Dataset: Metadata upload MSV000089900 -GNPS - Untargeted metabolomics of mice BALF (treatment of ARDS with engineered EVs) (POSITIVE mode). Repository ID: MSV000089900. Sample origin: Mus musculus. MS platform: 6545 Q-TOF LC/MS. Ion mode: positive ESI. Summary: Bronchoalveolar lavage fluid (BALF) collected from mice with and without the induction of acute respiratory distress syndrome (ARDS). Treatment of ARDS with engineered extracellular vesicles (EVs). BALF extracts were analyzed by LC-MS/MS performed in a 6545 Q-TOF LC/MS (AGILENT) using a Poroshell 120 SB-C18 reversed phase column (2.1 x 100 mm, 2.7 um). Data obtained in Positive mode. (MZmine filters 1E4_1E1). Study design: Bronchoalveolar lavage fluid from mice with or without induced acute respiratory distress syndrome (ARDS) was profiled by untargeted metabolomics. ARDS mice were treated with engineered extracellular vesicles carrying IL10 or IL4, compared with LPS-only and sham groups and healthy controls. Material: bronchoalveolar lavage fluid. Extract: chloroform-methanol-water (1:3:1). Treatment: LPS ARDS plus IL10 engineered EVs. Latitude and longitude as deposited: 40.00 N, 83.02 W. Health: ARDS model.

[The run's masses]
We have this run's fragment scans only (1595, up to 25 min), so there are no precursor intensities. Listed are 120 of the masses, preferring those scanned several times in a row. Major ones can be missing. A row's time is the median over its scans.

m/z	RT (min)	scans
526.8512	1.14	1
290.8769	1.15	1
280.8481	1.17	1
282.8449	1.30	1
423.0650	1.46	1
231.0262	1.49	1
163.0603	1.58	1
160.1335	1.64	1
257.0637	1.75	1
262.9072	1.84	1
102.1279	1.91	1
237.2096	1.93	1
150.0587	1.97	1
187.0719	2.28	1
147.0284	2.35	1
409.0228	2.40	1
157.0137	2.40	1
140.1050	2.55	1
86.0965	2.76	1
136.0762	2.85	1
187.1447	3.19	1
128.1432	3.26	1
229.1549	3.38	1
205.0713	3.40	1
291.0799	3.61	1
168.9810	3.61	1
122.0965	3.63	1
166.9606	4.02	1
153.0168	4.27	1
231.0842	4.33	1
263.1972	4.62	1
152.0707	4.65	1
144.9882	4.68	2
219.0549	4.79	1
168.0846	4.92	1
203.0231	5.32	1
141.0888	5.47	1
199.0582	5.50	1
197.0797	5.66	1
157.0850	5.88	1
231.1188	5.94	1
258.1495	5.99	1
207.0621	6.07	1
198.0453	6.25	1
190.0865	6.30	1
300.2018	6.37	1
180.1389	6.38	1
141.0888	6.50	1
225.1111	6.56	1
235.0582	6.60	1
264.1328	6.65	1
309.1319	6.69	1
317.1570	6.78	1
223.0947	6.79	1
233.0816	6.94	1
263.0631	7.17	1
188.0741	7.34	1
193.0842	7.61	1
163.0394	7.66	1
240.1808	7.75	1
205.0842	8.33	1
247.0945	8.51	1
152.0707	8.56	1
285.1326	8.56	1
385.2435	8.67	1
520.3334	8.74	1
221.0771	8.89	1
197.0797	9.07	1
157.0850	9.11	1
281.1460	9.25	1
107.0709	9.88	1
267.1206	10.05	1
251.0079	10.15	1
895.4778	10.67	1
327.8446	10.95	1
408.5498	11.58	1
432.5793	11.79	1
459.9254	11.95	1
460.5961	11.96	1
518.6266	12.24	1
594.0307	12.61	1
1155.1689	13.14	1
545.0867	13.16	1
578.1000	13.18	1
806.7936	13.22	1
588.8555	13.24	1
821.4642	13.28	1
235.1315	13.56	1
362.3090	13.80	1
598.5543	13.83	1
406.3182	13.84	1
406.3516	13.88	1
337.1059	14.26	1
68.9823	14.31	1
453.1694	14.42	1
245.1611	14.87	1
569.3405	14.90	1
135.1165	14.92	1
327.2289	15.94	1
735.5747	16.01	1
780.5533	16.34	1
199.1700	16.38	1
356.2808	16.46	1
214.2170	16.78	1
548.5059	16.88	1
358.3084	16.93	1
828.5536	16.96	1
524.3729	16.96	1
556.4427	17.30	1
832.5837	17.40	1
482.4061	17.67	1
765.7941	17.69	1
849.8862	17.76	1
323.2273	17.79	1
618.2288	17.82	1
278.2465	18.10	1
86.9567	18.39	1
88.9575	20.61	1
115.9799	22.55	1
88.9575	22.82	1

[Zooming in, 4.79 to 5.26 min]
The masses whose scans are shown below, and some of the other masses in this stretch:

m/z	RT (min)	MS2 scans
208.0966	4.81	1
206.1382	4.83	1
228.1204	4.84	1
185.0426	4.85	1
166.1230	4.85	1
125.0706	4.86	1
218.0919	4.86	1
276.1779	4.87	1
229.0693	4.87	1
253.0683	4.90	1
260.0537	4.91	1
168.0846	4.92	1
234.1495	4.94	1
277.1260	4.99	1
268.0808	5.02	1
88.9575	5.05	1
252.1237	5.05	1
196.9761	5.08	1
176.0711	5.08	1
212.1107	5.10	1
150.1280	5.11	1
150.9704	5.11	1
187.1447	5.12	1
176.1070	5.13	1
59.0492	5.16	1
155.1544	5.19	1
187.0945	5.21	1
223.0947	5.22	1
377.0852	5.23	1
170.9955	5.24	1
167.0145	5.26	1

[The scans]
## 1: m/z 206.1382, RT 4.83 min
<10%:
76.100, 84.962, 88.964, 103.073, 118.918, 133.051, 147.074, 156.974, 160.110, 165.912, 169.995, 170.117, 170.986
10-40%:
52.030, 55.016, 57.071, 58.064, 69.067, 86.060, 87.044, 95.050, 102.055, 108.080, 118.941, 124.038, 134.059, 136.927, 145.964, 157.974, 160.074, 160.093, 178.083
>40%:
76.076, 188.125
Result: Tentatively Dexpanthenol, CC(C)(CO)C(O)C(=O)NCCCO (C9H19NO4, [M+H]+).

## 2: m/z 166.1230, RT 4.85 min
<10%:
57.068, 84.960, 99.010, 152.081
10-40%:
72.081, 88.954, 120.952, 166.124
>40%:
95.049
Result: Composition C10H16NO+; not identified further.
Annotated peaks:
  166.124 C10H16NO+ precursor
  95.049 C6H7O+ loss of C4H9N
  72.081 C4H10N+ loss of C6H6O

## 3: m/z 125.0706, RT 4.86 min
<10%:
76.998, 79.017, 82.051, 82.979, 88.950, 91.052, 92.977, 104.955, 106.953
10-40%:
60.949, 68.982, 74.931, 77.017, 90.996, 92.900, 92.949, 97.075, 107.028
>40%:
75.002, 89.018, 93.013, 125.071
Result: Ion formula probably C6H9N2O+. This spectrum alone may not be enough to confirm it. Much of the strong signal is not assigned to this ion.

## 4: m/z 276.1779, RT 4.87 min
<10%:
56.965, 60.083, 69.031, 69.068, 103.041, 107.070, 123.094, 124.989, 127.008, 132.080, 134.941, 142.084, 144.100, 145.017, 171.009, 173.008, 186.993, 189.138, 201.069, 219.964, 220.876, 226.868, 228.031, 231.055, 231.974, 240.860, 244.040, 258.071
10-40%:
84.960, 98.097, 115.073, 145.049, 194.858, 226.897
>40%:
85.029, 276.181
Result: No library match. No formula scored well.

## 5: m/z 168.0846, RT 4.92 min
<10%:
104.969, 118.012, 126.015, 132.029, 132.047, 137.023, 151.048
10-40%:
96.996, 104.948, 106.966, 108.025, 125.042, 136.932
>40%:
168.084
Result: Ion formula probably C9H14NS+.

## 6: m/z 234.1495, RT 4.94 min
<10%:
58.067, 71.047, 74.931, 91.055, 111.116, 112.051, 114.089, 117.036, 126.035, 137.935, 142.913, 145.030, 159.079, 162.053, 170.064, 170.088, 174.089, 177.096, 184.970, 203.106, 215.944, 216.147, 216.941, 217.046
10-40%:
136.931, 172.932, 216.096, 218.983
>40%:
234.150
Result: Ion formula probably C14H20NO2+.

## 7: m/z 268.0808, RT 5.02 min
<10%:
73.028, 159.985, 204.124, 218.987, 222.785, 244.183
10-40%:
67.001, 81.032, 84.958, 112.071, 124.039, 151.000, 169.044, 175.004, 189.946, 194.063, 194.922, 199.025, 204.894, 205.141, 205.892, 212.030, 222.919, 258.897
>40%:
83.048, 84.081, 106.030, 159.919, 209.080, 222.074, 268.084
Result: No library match. No formula scored well. Neutral losses: CH2O2 to 222.074.

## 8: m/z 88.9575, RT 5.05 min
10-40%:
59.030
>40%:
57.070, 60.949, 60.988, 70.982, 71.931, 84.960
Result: Likely inorganic or metal-containing ion.

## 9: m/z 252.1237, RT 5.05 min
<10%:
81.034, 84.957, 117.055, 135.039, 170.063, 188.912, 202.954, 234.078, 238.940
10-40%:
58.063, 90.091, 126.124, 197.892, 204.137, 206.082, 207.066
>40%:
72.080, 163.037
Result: Likely formula C13H17NO4 ([M+H]+, ion C13H18NO4+).
Annotated peaks:
  207.066 C11H11O4+ loss of C2H7N
  206.082 C11H12NO3+ loss of C2H6O
  117.055 C5H9O3+
  90.091 C4H12NO+
  81.034 C5H5O+
  72.080 C4H10N+
Structure candidates for C13H17NO4 [M+H]+, most likely first:
  15% COC(=O)c1ccc(C(=O)OCCN(C)C)cc1
  10% CN(C)CCOC(=O)c1ccc2c(c1)OCCO2
  75% something else

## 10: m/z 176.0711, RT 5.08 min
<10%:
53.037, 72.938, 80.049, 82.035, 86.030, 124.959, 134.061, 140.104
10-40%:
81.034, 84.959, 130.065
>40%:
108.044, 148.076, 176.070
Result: Likely formula C10H9NO2 ([M+H]+, ion C10H10NO2+).
Annotated peaks:
  176.070 C10H10NO2+ precursor
  148.076 C9H10NO+ loss of CO
  134.061 C8H8NO+ loss of C2H2O
  130.065 C9H8N+ loss of CH2O2
  108.044 C6H6NO+ loss of C4H4O
  81.034 C5H5O+ loss of C5H5NO
  80.049 C5H6N+ loss of C5H4O2

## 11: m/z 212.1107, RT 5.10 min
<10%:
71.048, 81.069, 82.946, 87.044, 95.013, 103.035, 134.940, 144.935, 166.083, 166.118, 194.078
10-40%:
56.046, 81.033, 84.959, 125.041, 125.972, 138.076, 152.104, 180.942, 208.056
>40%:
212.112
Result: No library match. No formula scored well.

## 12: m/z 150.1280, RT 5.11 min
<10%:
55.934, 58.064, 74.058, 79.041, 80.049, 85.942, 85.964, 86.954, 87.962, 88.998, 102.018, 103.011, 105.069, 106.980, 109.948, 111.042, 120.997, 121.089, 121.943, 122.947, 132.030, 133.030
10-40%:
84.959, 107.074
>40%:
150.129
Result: Ion formula probably C10H16N+.

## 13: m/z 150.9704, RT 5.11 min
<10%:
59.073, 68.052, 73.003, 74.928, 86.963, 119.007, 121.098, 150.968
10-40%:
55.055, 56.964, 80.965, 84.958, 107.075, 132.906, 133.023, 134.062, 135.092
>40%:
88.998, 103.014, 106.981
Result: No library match. No formula scored well. Neutral losses: CO2 to 106.981.

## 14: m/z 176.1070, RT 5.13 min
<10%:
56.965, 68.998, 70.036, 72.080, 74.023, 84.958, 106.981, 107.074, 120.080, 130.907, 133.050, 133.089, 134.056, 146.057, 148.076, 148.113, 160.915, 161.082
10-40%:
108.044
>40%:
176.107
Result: Likely formula C11H13NO ([M+H]+, ion C11H14NO+).
Annotated peaks:
  176.107 C11H14NO+ precursor
  148.113 C10H14N+ loss of CO
  148.076 C9H10NO+ loss of C2H4
  120.080 C8H10N+ loss of C3H4O
  108.044 C6H6NO+ loss of C5H8
  107.074 C7H9N+•
  72.080 C4H10N+

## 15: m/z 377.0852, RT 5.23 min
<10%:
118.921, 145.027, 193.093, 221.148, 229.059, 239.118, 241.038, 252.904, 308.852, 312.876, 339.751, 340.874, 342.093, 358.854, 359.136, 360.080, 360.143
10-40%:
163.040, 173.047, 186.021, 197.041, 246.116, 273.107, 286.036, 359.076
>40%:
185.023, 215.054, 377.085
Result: [M+Na]+ of C16H18O9; a weak lead is Chlorogenic Acid, O=C(C=Cc1ccc(O)c(O)c1)OC1CC(O)(C(=O)O)CC(O)C1O or something close to it.
Annotated peaks:
  377.085 C16H18NaO9+ precursor
  359.076 C16H16NaO8+ loss of H2O
  215.054 C7H12NaO6+
  163.040 C9H7O3+
  145.027 C7H6NaO2+
Structure candidates for C16H18O9 [M+Na]+, most likely first:
  22% Chlorogenic Acid, O=C(C=Cc1ccc(O)c(O)c1)OC1CC(O)(C(=O)O)CC(O)C1O
  5% O=C(C=Cc1ccc(O)c(O)c1)OC1CC(O)CC(O)(C(=O)O)C1O
  5% O=C(C=Cc1ccc(O)c(O)c1)OC1CC(O)C(C(=O)O)C(O)C1O
  3% 1-Caffeoylquinic acid, O=C(C=Cc1ccc(O)c(O)c1)OC1(C(=O)O)CC(O)C(O)C(O)C1
  65% something else

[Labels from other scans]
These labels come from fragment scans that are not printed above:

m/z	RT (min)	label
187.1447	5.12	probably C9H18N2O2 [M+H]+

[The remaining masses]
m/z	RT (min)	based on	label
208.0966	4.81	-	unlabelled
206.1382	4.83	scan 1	tentatively Dexpanthenol, C9H19NO4 [M+H]+
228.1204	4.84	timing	probably [M+Na]+ of the molecule that gives 206.1382 (tentatively Dexpanthenol)
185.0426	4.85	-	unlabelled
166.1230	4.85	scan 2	C10H16NO+
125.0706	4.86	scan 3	tentatively C6H9N2O+ (the spectrum may be mixed)
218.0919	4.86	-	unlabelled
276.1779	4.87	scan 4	unlabelled
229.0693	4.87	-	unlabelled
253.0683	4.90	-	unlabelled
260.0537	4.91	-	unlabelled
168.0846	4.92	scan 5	tentatively C9H14NS+
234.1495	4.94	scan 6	tentatively C14H20NO2+
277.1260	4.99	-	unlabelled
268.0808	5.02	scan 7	unlabelled
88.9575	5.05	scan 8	probably an inorganic or metal-containing ion
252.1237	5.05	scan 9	probably C13H17NO4 [M+H]+
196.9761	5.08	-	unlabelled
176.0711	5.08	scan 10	probably C10H9NO2 [M+H]+
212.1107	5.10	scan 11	unlabelled
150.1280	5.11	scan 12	tentatively C10H16N+
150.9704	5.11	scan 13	unlabelled
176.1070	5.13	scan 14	probably C11H13NO [M+H]+
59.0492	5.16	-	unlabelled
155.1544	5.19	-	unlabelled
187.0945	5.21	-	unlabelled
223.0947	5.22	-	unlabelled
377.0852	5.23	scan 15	tentatively Chlorogenic Acid or an isomer, C16H18O9 [M+Na]+
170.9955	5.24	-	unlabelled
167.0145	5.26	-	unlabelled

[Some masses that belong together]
- At 4.83 min, 2 masses probably come from one molecule, tentatively Dexpanthenol (C9H19NO4): 206.1382 [M+H]+ and 228.1204 [M+Na]+.